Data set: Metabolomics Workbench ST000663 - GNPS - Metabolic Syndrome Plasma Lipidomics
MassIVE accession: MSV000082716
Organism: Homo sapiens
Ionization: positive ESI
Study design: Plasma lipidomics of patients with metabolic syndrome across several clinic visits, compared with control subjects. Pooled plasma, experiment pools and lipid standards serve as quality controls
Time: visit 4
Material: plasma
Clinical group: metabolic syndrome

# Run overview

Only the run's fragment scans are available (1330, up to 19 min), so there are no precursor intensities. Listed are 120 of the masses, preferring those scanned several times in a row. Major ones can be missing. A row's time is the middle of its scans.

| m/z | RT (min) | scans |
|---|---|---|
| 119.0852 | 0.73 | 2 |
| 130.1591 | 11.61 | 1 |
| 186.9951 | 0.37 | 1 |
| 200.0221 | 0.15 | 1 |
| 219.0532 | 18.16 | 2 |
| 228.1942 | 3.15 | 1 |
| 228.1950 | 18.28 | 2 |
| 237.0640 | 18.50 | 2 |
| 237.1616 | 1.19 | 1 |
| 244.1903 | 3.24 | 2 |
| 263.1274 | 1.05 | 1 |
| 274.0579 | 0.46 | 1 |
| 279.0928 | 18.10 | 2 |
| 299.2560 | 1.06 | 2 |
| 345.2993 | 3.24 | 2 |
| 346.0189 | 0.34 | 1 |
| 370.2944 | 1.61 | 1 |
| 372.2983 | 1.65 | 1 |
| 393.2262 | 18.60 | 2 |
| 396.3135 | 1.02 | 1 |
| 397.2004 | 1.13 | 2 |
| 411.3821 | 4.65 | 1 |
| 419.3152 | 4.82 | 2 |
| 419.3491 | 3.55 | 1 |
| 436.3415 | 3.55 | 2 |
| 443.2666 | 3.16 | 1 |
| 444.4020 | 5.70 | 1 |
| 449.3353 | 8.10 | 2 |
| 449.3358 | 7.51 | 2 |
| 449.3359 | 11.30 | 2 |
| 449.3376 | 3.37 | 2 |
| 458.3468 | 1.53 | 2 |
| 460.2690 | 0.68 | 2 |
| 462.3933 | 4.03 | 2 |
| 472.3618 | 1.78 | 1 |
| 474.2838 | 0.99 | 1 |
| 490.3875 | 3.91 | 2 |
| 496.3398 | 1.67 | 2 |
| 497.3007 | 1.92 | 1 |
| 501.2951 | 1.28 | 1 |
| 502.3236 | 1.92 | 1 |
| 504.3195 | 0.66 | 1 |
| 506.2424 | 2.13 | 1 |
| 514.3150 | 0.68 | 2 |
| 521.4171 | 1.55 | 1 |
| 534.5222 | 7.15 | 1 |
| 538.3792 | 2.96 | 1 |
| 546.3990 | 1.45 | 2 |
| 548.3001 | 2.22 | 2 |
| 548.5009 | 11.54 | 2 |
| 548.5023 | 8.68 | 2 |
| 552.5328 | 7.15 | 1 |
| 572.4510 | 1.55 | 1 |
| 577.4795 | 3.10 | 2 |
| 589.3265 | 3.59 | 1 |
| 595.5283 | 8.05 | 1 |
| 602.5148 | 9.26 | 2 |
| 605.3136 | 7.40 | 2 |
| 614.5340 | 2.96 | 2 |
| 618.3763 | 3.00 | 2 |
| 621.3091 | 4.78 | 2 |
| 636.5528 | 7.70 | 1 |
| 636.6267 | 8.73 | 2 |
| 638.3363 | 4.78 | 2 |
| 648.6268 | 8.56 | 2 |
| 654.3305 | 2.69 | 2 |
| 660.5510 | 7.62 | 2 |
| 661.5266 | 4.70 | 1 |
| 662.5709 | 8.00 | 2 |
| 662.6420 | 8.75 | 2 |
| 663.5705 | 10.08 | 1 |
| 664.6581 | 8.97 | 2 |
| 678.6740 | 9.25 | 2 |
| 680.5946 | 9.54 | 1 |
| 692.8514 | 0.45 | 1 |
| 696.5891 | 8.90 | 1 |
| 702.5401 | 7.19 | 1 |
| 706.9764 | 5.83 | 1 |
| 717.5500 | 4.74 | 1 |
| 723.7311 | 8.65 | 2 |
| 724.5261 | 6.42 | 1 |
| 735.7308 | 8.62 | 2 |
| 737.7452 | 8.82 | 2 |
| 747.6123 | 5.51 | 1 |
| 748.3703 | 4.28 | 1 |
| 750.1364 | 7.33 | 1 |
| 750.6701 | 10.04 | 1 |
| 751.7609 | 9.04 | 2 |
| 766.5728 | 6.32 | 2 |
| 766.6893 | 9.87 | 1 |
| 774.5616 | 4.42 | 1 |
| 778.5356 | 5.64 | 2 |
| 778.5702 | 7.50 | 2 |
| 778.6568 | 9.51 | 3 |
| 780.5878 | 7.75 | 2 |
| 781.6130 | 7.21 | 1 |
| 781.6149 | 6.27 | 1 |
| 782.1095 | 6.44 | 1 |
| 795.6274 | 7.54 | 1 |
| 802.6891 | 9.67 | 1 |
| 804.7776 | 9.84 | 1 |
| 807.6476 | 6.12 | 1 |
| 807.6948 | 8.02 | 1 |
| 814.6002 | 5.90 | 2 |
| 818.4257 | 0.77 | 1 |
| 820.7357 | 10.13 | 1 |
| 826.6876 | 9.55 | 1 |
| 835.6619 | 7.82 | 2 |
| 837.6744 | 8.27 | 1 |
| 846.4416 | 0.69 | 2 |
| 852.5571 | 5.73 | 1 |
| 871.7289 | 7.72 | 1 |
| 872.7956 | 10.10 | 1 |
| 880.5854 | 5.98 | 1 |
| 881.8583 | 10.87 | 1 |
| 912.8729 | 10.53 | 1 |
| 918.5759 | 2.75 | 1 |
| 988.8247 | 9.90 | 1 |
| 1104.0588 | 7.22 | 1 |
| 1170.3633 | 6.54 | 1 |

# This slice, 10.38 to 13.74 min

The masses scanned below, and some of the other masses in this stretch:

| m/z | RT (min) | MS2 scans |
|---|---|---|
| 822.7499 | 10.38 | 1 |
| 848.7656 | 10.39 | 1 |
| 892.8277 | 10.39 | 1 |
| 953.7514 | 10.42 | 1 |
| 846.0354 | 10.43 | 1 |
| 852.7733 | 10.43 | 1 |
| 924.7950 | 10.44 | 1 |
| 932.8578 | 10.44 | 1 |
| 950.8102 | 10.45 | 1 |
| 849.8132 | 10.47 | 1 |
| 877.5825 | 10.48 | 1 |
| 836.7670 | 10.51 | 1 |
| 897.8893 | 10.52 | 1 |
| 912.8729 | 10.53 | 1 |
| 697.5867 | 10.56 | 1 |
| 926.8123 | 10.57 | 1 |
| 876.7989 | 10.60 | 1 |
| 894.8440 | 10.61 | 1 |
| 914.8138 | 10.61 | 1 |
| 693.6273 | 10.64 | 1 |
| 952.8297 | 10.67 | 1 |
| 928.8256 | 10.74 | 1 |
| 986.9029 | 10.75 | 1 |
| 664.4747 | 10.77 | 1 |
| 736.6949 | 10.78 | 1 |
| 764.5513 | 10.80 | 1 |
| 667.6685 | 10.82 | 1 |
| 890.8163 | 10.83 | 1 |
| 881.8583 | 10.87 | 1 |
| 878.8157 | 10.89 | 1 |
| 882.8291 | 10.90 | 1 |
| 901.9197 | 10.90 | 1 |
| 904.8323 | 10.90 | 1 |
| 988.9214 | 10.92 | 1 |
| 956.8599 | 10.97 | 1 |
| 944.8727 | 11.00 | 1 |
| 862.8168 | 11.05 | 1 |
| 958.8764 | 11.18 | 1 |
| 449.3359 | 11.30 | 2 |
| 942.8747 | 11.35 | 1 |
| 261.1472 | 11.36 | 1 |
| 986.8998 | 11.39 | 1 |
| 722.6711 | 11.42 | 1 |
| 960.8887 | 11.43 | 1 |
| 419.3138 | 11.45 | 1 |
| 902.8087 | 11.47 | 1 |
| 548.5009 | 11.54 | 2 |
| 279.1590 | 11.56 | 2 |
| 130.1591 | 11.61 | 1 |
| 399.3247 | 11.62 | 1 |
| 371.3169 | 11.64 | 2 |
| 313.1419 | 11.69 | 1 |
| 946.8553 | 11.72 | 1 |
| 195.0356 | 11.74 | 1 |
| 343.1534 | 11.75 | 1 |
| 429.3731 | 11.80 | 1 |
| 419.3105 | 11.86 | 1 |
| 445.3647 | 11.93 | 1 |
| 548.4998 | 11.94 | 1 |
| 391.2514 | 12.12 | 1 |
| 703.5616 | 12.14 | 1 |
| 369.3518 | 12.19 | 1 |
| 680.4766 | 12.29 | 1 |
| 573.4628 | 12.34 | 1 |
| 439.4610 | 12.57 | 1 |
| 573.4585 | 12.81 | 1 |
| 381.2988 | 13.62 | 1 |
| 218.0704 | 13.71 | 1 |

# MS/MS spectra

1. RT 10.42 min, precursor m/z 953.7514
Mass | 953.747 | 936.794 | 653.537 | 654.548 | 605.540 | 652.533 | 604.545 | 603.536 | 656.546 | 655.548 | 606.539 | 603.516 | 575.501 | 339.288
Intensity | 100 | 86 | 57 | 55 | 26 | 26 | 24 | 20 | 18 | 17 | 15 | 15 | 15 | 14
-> The ion is C61H102NaO6+. This ion alone may not settle the call.

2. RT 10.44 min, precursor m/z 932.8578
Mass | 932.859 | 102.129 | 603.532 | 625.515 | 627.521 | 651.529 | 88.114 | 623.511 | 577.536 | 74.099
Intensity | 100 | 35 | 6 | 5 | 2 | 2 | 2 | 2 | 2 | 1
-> The ion is C59H114NO6+. This scan alone may not settle the call. (p = 0.98)

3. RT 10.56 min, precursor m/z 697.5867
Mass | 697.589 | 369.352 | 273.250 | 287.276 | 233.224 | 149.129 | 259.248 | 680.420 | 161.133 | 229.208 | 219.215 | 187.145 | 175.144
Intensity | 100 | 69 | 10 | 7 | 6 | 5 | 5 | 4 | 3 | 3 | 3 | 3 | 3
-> Probably CE 22:6, C49H76O2, as [M+H]+. This scan alone may not settle the call. (p = 0.73)

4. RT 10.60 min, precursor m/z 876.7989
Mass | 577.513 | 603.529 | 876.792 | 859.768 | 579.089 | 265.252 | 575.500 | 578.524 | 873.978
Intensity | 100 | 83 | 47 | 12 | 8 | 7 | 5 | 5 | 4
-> The ion is C55H106NO6+. This scan alone may not settle the call.

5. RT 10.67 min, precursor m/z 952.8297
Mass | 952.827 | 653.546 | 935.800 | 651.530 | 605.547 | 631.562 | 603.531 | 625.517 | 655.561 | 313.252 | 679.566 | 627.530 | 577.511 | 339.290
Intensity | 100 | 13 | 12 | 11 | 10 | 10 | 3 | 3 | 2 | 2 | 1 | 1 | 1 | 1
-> The ion is C61H110NO6+.

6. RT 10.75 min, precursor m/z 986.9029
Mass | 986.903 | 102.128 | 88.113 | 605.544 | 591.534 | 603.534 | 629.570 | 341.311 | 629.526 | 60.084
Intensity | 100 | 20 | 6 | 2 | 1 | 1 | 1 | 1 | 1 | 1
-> By mass alone: 102.128 C6H16N+, 88.113 C5H14N+. No confident formula. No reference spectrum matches.

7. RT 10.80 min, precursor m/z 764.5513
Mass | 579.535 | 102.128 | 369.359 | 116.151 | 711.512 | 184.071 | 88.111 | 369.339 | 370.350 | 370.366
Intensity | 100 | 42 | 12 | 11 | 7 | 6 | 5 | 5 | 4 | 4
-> By mass alone: 102.128 C6H16N+, 88.111 C5H14N+. No confident formula. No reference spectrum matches.

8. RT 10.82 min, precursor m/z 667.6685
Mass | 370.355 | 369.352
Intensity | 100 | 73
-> Ranked ion formulas (unconfirmed): C42H87N2O3+, score 0.31. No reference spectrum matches.

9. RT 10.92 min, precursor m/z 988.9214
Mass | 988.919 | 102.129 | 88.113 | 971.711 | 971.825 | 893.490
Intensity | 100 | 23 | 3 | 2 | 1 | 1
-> By mass alone: 102.129 C6H16N+, 88.113 C5H14N+. No confident formula. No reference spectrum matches.

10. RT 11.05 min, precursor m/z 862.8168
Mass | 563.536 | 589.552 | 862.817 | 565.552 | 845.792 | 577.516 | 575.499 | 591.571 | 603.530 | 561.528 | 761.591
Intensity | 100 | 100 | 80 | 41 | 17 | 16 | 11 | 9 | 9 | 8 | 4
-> Neutral losses: NH3 to 845.792. Ion formula probably C55H108NO5+. This scan alone may not settle the call.

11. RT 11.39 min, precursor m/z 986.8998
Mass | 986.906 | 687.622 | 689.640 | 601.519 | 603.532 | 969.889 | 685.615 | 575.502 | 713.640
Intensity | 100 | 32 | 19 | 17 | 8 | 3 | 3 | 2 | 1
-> The ion is C63H120NO6+. (p = 1.00)

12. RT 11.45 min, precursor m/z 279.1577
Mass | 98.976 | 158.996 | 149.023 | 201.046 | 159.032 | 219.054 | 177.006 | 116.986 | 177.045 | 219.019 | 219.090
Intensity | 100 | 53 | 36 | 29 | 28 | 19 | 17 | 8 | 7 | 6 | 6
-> Reads as calcium adduct ion (CaC10H27N2O4+). (p = 0.73)

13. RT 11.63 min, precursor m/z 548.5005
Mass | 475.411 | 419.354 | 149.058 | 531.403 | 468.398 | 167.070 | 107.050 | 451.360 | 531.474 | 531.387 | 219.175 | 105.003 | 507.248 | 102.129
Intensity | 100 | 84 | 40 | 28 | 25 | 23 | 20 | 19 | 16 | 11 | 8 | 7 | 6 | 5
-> Neutral losses: NH3 to 531.474. By mass alone: 107.050 C7H7O+. No confident formula. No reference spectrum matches.

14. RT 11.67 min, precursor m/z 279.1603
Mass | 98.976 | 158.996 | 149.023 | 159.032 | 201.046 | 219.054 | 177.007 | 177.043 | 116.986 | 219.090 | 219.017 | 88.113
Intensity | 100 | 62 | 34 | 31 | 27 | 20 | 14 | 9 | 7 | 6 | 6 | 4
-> Reads as calcium adduct ion (CaC13H28O2Na+). (p = 0.75)

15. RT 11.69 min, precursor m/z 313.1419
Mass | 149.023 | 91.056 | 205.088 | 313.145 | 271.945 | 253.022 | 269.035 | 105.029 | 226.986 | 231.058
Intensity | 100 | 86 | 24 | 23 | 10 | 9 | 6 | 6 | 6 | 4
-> The ion is C19H21O4+. This scan alone may not settle the call.

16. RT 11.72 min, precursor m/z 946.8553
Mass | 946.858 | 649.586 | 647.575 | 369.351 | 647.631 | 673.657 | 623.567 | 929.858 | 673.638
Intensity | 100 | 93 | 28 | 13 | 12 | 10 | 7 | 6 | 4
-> Ion formula probably C63H112NO4+.

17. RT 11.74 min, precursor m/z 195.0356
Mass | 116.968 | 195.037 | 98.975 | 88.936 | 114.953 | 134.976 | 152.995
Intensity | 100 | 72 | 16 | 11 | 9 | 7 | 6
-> Reads as inorganic or metal-containing ion. (p = 0.80)

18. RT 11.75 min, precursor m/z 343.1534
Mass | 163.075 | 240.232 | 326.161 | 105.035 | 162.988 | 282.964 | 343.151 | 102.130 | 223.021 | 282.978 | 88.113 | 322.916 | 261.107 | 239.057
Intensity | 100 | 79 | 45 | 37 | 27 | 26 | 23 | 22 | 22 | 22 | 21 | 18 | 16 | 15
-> Ion formula probably C20H23O5+.

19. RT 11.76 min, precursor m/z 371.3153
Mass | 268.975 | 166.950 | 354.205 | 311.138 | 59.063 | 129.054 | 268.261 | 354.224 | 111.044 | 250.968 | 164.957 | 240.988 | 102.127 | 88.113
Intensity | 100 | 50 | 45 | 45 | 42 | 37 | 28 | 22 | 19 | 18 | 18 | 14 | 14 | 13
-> By mass alone: 102.127 C6H16N+, 88.113 C5H14N+. No confident formula. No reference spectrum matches.

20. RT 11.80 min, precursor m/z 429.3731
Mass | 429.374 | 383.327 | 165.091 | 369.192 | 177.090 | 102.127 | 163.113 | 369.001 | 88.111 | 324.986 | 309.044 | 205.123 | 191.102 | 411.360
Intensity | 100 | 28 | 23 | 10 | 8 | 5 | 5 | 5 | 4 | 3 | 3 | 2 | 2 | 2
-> The ion is C29H49O2+. This scan alone may not settle the call.

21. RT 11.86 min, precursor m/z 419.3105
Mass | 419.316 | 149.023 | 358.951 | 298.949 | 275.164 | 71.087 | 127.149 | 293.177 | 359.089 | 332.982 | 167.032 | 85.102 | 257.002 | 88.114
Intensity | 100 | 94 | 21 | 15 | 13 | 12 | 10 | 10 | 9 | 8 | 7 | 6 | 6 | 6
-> By mass alone: 127.149 C9H19+, 85.102 C6H13+. No confident formula. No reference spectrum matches.

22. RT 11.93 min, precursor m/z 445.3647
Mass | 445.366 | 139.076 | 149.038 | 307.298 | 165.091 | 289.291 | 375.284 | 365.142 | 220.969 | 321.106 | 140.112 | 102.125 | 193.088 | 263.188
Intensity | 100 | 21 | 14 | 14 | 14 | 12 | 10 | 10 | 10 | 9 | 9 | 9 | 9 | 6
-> The ion is C29H49O3+. This scan alone may not settle the call.

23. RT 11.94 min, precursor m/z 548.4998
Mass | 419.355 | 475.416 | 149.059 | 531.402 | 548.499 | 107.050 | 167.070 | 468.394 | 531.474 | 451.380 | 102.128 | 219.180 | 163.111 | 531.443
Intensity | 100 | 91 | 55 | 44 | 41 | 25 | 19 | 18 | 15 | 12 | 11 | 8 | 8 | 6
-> Neutral losses: NH3 to 531.474. Likely Irganox 1076, CCCCCCCCCCCCCCCCCCOC(=O)CCc1cc(C(C)(C)C)c(O)c(C(C)(C)C)c1 or a close isomer (C35H62O3, [M+NH4]+). (p = 0.84).
Structure candidates for C35H62O3 [M+NH4]+, most likely first:
- Irganox 1076, CCCCCCCCCCCCCCCCCCOC(=O)CCc1cc(C(C)(C)C)c(O)c(C(C)(C)C)c1 0.37
- octadecyl 3-(2,3-ditert-butyl-4-hydroxyphenyl)propanoate, CCCCCCCCCCCCCCCCCCOC(=O)CCc1ccc(O)c(C(C)(C)C)c1C(C)(C)C 0.03
- something else 0.60

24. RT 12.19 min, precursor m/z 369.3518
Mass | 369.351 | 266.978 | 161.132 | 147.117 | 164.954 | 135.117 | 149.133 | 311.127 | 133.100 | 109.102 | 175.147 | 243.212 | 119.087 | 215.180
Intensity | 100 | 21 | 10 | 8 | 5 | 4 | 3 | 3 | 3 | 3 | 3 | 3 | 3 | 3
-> The ion is C27H45+. This scan alone may not settle the call. (p = 0.92).
Structure candidates, most likely first:
- Cholesterol, CC(C)CCCC(C)C1CCC2C3CC=C4CC(O)CCC4(C)C3CCC12C as [M+H-H2O]+ 0.09
- 9,10-seco-5,7,10(19)-cholestatriene, C=C1CCCCC1=CC=C1CCCC2(C)C1CCC2C(C)CCCC(C)C as [M+H]+ 0.03
- CC(C)CCCC(C)C1CCC2C3C(O)CC4=CCCCC4(C)C3CCC12C as [M+H-H2O]+ 0.03
- something else 0.85

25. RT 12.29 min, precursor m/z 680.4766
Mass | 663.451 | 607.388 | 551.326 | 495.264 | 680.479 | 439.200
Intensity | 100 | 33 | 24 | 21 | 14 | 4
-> Neutral losses: NH3 to 663.451. Likely Tris(2,4-di-tert-butylphenyl)phosphate, CC(C)(C)c1ccc(OP(=O)(Oc2ccc(C(C)(C)C)cc2C(C)(C)C)Oc2ccc(C(C)(C)C)cc2C(C)(C)C)c(C(C)(C)C)c1 or a close isomer (C42H63O4P, [M+NH4]+). (p = 0.78).
Structure candidates for C42H63O4P [M+NH4]+, most likely first:
- Tris(2,4-di-tert-butylphenyl)phosphate, CC(C)(C)c1ccc(OP(=O)(Oc2ccc(C(C)(C)C)cc2C(C)(C)C)Oc2ccc(C(C)(C)C)cc2C(C)(C)C)c(C(C)(C)C)c1 0.36
- tris(3,5-ditert-butylphenyl) phosphate, CC(C)(C)c1cc(OP(=O)(Oc2cc(C(C)(C)C)cc(C(C)(C)C)c2)Oc2cc(C(C)(C)C)cc(C(C)(C)C)c2)cc(C(C)(C)C)c1 0.04
- something else 0.60

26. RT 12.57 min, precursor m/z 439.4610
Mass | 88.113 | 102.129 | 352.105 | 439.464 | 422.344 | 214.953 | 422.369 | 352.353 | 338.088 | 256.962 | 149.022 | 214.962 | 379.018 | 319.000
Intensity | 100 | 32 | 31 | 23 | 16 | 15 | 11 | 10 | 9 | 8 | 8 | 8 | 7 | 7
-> By mass alone: 102.129 C6H16N+, 88.113 C5H14N+. No confident formula. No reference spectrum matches.

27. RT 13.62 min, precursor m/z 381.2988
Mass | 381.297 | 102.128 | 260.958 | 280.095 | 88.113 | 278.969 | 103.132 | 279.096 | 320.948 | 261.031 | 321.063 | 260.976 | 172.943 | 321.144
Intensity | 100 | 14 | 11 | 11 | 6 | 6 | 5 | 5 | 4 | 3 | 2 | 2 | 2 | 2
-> By mass alone: 102.128 C6H16N+, 88.113 C5H14N+. No confident formula. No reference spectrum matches.

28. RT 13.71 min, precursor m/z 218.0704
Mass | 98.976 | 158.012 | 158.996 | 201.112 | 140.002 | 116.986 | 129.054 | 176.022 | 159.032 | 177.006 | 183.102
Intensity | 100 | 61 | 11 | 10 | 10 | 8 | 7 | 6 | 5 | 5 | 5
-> Reads as calcium adduct ion (CaC7H16NO4+). (p = 0.62)

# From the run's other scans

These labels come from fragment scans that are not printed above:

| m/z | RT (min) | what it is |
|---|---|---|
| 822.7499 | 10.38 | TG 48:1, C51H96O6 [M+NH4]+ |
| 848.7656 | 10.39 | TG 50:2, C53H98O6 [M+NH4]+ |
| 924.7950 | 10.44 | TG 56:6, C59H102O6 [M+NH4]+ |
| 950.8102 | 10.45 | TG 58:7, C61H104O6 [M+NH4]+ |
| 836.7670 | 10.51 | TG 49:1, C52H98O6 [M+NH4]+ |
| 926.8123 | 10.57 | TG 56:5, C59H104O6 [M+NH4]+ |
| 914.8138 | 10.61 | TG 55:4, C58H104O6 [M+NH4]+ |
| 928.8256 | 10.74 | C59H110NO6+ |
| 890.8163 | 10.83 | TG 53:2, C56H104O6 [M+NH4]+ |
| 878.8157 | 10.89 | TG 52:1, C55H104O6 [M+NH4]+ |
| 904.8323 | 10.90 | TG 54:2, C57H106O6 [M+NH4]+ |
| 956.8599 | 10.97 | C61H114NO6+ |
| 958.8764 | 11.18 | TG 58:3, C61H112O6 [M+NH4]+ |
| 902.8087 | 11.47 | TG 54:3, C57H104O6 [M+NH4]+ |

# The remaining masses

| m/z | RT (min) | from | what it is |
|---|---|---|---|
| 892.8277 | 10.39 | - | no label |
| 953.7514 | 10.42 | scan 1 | probably C61H102NaO6+ |
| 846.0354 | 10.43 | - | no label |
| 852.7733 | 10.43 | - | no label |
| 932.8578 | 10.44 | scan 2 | probably C59H114NO6+ |
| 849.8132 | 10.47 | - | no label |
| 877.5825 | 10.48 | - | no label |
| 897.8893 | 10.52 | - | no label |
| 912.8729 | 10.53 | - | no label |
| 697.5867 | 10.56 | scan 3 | likely CE 22:6, C49H76O2 [M+H]+ |
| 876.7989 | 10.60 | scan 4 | probably C55H106NO6+ |
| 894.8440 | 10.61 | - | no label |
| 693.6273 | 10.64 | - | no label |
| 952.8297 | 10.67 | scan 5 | probably C61H110NO6+ |
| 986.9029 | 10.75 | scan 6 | no label |
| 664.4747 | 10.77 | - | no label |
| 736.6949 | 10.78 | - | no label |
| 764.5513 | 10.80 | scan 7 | no label |
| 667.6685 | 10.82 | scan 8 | no label |
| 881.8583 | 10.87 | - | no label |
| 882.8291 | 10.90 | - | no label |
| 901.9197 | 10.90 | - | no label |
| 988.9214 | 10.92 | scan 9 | no label |
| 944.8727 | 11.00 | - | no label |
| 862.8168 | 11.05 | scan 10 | tentatively C55H108NO5+ |
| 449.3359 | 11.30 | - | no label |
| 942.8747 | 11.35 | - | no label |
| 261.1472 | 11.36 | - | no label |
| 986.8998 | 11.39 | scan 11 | C63H120NO6+ |
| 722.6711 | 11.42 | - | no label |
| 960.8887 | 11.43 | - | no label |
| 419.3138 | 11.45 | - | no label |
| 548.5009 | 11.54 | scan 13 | no label |
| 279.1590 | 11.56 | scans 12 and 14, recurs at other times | probably a calcium adduct ion (perhaps background, or a peak's tail) |
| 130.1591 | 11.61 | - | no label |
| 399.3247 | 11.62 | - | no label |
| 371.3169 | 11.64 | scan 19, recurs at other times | no label (perhaps background, or a peak's tail) |
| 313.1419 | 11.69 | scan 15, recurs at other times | probably C19H21O4+ (perhaps background, or a peak's tail) |
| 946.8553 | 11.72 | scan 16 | tentatively C63H112NO4+ |
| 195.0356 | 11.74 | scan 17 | probably an inorganic or metal-containing ion |
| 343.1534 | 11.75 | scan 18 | tentatively C20H23O5+ |
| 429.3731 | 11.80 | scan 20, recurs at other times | probably C29H49O2+ (perhaps background, or a peak's tail) |
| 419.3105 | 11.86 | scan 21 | no label |
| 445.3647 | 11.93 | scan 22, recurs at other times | probably C29H49O3+ (perhaps background, or a peak's tail) |
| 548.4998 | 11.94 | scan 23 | likely Irganox 1076 or an isomer, C35H62O3 [M+NH4]+, usually a lab contaminant |
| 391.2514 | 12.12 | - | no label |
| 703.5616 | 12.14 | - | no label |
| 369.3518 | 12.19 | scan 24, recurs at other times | probably C27H45+ (perhaps background, or a peak's tail) |
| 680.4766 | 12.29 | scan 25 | likely Tris(2,4-di-tert-butylphenyl)phosphate or an isomer, C42H63O4P [M+NH4]+, usually a lab contaminant |
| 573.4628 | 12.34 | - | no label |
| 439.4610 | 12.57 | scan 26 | no label |
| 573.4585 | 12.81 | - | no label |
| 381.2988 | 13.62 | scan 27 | no label |
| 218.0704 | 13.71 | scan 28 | probably a calcium adduct ion |